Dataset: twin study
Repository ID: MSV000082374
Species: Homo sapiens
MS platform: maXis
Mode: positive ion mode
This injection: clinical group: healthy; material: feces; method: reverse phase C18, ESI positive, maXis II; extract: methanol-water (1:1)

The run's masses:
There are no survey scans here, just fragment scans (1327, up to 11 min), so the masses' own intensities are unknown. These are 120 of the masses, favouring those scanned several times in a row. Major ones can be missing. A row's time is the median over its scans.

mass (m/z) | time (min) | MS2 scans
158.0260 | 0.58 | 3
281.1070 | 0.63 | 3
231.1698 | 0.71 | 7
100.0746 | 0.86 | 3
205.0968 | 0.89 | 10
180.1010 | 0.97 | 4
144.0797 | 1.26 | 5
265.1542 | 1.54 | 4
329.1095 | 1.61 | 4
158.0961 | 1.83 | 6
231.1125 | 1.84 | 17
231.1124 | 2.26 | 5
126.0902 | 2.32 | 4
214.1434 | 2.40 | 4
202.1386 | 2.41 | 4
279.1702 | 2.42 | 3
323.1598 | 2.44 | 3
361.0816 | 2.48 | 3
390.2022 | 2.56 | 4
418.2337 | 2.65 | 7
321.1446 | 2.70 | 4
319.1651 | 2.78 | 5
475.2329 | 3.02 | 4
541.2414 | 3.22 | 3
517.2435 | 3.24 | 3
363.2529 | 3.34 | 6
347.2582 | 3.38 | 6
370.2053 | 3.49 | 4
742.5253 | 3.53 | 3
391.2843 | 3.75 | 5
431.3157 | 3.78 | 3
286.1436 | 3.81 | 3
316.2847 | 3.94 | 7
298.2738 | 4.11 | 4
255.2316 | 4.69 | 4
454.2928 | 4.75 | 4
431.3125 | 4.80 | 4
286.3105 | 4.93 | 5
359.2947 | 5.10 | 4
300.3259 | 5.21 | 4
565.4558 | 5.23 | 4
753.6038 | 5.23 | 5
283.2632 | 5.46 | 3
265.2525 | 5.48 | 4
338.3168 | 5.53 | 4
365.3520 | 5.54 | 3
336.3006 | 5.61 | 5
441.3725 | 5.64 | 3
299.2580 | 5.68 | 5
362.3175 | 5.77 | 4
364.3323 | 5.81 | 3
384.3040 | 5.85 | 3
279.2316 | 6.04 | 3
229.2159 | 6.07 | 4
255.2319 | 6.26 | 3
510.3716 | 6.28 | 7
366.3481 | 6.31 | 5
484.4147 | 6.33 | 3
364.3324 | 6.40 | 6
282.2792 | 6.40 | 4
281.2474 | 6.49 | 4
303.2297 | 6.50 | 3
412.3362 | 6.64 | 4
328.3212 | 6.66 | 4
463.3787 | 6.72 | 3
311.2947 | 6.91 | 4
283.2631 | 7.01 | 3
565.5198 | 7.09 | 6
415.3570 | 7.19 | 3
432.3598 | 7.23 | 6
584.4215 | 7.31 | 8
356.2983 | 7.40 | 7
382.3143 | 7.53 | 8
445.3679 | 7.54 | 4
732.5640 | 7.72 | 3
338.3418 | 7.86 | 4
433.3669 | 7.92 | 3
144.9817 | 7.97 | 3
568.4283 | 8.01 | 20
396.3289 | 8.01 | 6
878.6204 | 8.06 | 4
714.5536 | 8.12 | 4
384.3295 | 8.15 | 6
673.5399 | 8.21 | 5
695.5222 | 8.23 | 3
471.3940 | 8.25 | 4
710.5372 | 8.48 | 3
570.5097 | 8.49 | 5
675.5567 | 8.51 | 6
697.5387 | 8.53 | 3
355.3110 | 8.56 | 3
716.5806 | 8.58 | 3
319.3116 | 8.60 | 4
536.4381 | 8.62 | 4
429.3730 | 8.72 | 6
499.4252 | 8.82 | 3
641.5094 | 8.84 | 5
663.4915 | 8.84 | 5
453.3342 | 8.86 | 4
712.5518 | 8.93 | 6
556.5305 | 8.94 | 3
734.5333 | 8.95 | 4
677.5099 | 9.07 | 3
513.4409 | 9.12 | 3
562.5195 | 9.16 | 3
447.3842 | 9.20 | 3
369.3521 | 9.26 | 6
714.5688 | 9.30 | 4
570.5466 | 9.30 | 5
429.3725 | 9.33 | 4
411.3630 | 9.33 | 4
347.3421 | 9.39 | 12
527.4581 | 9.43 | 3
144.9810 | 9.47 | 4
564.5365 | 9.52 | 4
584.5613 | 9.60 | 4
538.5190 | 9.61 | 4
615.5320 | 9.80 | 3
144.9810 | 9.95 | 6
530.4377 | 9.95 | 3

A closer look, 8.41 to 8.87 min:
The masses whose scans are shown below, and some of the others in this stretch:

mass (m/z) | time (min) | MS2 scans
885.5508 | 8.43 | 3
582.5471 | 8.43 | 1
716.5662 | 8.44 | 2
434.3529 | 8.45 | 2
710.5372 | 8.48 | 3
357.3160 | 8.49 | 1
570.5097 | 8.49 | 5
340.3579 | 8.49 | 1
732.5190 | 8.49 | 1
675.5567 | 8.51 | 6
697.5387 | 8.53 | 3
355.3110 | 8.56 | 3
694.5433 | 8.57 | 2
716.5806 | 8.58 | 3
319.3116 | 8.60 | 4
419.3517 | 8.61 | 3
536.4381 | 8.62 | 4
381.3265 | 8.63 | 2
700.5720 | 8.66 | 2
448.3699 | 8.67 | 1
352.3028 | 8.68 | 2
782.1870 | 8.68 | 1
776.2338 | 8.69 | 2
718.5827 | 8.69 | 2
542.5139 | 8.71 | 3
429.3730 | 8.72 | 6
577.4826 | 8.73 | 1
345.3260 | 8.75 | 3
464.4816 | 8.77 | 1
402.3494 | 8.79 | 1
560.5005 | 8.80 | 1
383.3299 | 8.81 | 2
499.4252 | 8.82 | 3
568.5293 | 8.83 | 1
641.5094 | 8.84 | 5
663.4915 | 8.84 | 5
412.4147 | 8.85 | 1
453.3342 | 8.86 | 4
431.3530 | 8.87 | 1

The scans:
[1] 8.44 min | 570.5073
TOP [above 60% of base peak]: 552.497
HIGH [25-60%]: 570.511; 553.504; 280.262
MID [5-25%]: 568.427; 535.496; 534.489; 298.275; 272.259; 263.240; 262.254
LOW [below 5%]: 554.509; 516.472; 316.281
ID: C34H68NO5+; most likely C34H67NO5 as [M+H]+. No structure assigned. This scan alone may not settle the call.
Peaks: 570.511 = C34H68NO5+ precursor; 552.497 = C34H66NO4+ (H2O lost); 280.262 = C18H34NO+

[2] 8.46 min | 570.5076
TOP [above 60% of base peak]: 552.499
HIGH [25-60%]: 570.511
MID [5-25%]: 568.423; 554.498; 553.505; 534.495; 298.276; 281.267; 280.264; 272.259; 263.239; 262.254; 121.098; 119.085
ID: The ion is C34H68NO5+.

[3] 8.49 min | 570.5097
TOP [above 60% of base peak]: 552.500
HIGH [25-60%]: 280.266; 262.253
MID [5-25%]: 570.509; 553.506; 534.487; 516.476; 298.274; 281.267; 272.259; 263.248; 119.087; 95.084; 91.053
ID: The ion is C34H68NO5+. This scan alone may not settle the call.

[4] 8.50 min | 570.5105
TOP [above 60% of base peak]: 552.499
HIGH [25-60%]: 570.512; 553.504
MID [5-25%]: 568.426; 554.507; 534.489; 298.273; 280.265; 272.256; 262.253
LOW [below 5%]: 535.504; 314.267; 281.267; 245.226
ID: The ion is C34H68NO5+. This scan alone may not settle the call.

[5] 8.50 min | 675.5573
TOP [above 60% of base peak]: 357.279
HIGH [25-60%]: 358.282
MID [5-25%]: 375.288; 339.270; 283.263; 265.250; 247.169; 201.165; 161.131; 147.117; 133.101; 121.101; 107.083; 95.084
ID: Best ion formula, uncertain: C42H75O6+. This scan alone may not settle the call.

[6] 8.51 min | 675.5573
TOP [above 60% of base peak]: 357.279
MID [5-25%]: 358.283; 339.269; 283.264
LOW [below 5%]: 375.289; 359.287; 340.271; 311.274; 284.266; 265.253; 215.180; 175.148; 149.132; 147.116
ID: Best ion formula, uncertain: C42H75O6+. This scan alone may not settle the call.

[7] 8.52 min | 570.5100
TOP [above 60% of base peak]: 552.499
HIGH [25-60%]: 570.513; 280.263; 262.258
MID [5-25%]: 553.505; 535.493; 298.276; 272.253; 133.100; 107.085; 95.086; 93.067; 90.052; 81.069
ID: The ion is C34H68NO5+.

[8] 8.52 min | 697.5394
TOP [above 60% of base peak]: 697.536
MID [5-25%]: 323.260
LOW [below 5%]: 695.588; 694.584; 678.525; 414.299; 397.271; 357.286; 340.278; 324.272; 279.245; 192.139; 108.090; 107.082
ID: Best ion formula, uncertain: C42H74NaO6+. This ion alone may not settle the call.

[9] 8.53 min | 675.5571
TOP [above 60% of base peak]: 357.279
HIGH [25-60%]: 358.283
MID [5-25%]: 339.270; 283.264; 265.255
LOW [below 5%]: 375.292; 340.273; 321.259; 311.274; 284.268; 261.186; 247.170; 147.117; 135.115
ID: Best ion formula, uncertain: C42H75O6+. This scan alone may not settle the call.

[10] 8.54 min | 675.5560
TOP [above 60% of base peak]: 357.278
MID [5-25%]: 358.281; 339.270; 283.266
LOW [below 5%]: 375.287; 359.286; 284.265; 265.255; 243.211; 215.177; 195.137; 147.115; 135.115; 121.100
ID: Best ion formula, uncertain: C42H75O6+. This scan alone may not settle the call.
Peaks: 357.278 = C24H37O2+; 135.115 = C10H15+

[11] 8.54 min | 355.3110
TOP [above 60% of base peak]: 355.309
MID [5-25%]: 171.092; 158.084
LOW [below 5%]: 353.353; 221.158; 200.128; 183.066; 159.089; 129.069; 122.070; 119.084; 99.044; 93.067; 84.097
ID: The ion is C24H39N2+. This scan alone may not settle the call.

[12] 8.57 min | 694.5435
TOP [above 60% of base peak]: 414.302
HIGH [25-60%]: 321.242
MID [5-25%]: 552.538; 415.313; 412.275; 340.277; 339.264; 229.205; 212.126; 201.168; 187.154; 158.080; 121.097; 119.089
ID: Best ion formula, uncertain: C41H76NO5S+.
Peaks: 414.302 = C23H44NO3S+; 321.242 = C20H33O3+; 158.080 = C7H12NO3+; 119.089 = C6H15S+

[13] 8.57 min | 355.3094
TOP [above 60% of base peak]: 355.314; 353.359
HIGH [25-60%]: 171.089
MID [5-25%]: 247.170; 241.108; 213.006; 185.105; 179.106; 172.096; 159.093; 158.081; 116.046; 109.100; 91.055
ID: Small ions: 109.100 C8H13+.

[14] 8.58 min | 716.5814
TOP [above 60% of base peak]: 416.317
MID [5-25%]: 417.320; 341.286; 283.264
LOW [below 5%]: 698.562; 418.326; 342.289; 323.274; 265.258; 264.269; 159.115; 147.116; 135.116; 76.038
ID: Best ion formula, uncertain: C44H78NO6+. This scan alone may not settle the call.

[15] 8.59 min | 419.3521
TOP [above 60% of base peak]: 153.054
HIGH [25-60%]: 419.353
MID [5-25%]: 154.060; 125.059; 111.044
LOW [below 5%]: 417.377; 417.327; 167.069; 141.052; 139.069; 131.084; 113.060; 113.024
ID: Small ions: 153.054 C8H9O3+, 111.044 C6H7O2+.

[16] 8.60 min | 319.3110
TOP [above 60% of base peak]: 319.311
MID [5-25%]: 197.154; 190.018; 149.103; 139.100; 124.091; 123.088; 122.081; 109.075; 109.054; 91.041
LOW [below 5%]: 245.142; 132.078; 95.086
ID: Small ions: 109.075 C6H9N2+.

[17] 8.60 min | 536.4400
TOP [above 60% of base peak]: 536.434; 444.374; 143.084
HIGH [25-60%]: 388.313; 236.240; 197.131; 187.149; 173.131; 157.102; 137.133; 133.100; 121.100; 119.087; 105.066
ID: Small ions: 173.131 C13H17+, 133.100 C10H13+, 121.100 C9H13+.

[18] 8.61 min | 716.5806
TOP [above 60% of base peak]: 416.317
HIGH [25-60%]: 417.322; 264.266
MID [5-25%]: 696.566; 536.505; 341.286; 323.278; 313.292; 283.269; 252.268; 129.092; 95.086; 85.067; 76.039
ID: Best ion formula, uncertain: C44H78NO6+. This scan alone may not settle the call.

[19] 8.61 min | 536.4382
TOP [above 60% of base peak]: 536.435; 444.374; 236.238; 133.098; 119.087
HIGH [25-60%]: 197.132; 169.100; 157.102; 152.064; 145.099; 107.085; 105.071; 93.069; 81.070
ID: Small ions: 169.100 C13H13+, 107.085 C8H11+, 93.069 C7H9+, 81.070 C6H9+.

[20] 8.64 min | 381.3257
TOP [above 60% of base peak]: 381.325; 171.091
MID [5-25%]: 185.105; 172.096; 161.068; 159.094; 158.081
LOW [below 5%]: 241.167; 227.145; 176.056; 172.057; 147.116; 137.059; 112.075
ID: Best ion formula, uncertain: C26H41N2+. This scan alone may not settle the call.
Peaks: 381.325 = C26H41N2+ precursor; 171.091 = C11H11N2+; 147.116 = C11H15+

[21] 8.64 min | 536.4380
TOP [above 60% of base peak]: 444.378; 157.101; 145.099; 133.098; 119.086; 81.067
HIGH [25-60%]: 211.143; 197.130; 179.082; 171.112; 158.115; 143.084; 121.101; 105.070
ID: Small ions: 157.101 C12H13+, 143.084 C11H11+, 121.101 C9H13+, 105.070 C8H9+.

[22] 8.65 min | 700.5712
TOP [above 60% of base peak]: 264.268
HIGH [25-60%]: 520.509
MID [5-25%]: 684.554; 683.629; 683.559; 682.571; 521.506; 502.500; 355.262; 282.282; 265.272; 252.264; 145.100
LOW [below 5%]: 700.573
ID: HexCer 18:1;O2/16:0, C40H77NO8, [M+H]+; hexosylceramide by its class-specific fragments.
Peaks: 700.573 = C40H78NO8+ precursor; 521.506 = C38H65+; 355.262 = C24H35O2+; 264.268 = C18H34N+; 145.100 = C11H13+

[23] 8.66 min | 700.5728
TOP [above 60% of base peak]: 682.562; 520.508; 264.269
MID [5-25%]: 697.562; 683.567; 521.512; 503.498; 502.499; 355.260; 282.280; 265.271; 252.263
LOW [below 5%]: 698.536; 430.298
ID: Best ion formula, uncertain: C40H78NO8+. This ion alone may not settle the call.

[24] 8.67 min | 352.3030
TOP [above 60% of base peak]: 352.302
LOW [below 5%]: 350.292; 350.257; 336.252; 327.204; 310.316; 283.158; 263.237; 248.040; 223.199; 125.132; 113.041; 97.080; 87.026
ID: Small ions: 125.132 C9H17+.

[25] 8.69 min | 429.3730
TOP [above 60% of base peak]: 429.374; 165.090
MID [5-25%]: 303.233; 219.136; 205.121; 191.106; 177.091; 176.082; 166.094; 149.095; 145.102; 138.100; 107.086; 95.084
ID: Tentative formulas, best first: C29H49O2+, score 0.91. Under C29H49O2+: peaks explained: 219.136 C14H19O2+, 205.121 C13H17O2+, 191.106 C12H15O2+, 165.090 C10H13O2+, 149.095 C10H13O+, 107.086 C8H11+.

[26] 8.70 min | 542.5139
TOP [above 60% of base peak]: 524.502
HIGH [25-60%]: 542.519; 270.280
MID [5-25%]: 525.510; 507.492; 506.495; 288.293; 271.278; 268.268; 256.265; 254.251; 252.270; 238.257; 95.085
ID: C33H68NO4+; most likely C33H67NO4 as [M+H]+. No structure assigned. This scan alone may not settle the call.
Peaks: 524.502 = C33H66NO3+ (H2O lost); 95.085 = C7H11+

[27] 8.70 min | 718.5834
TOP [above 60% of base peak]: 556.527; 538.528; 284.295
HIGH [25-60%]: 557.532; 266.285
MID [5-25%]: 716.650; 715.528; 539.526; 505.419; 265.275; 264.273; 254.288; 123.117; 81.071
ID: Best ion formula, uncertain: C40H80NO9+.

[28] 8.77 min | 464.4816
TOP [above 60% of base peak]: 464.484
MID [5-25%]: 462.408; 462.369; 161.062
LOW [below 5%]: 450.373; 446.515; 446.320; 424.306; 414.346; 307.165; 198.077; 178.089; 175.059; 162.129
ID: Not annotated.

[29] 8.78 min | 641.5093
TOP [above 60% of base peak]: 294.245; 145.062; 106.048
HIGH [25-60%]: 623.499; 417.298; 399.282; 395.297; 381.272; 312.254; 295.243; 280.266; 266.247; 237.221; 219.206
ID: C36H69N2O7+; most likely C36H68N2O7 as [M+H]+. No structure assigned.

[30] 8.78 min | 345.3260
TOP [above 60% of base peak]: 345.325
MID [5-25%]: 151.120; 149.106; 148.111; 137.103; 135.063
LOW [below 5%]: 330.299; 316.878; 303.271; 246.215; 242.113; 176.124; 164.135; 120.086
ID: Small ions: 149.106 C9H13N2+, 148.111 C10H14N+.

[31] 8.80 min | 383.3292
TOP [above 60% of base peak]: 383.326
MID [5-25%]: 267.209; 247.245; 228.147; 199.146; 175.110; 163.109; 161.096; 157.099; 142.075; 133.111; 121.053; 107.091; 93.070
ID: Best ion formula, uncertain: C27H43O+. This scan alone may not settle the call.

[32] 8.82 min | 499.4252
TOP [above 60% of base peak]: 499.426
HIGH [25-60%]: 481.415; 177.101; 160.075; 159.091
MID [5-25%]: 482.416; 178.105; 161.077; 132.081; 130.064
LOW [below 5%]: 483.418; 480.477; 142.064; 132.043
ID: C32H54N2O2, seen as [M+H]+. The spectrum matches N-behenoyl-5-hydroxytryptamide, CCCCCCCCCCCCCCCCCCCCCC(=O)NCCc1c[nH]c2ccc(O)cc12 (MSI level 2). Chain isomers are possible.
Peaks: 499.426 = C32H55N2O2+ precursor; 481.415 = C32H53N2O+ (H2O lost); 177.101 = C10H13N2O+; 160.075 = C10H10NO+; 159.091 = C10H11N2+; 142.064 = C10H8N+; 132.043 = C8H6NO+; 130.064 = C9H8N+

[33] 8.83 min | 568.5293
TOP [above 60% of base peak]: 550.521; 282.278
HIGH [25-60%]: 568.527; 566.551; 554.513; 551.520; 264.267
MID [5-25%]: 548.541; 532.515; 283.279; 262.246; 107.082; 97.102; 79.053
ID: The ion is C35H70NO4+.

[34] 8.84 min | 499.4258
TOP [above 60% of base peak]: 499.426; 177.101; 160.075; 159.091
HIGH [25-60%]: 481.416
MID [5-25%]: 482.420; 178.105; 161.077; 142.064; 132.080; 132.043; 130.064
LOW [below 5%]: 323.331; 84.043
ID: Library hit: N-behenoyl-5-hydroxytryptamide; C32H54N2O2; [M+H]+; C(Cc1c[nH]c2ccc(O)cc12)NC(=O)CCCCCCCCCCCCCCCCCCCCC. Chain isomers are possible.
Peaks: 499.426 = C32H55N2O2+ precursor; 177.101 = C10H13N2O+; 160.075 = C10H10NO+; 159.091 = C10H11N2+; 142.064 = C10H8N+; 132.080 = C9H10N+; 132.043 = C8H6NO+; 130.064 = C9H8N+; 84.043 = C4H6NO+

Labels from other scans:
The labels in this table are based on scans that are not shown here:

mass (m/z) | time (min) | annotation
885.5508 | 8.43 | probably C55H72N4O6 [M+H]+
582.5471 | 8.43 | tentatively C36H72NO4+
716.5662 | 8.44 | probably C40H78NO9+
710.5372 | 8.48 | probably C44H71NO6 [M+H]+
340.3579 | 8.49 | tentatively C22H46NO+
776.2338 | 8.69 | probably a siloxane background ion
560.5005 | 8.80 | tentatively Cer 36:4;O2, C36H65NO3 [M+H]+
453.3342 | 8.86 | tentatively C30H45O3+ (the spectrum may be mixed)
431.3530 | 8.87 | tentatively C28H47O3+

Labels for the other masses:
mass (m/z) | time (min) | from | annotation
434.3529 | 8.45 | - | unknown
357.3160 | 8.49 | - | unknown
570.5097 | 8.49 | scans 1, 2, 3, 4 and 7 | probably C34H67NO5 [M+H]+
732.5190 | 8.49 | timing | probably [M+Na]+ of the molecule that gives 710.5372 (C44H71NO6)
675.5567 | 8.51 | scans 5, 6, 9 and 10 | tentatively C42H75O6+
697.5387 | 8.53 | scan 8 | tentatively C42H74NaO6+
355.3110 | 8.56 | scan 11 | probably C24H39N2+
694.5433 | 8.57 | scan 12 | tentatively C41H76NO5S+
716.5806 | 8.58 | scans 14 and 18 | tentatively C44H78NO6+
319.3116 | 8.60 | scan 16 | unknown
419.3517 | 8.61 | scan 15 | unknown
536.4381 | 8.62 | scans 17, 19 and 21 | unknown
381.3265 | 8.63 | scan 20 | tentatively C26H41N2+
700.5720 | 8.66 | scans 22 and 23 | HexCer 18:1;O2/16:0, C40H77NO8 [M+H]+
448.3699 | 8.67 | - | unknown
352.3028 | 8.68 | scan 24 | unknown
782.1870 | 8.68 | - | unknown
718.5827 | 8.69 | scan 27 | tentatively C40H80NO9+
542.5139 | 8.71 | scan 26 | probably C33H67NO4 [M+H]+
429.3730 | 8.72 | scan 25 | unknown
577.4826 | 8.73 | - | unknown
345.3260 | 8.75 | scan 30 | unknown
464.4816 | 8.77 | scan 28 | unknown
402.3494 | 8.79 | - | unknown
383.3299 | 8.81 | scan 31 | tentatively C27H43O+
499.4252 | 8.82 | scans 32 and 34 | putatively N-behenoyl-5-hydroxytryptamide or an isomer, C32H54N2O2 [M+H]+
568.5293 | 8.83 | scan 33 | probably C35H70NO4+
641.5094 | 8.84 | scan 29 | probably C36H68N2O7 [M+H]+
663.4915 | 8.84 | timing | probably [M+Na]+ of the molecule that gives 641.5094 (C36H68N2O7)
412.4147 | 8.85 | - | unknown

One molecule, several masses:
- At 8.48 min, 2 masses probably come from one molecule, C44H71NO6: 710.5372 [M+H]+ and 732.5190 [M+Na]+.
- At 8.84 min, 2 masses probably come from one molecule, C36H68N2O7: 641.5094 [M+H]+ and 663.4915 [M+Na]+.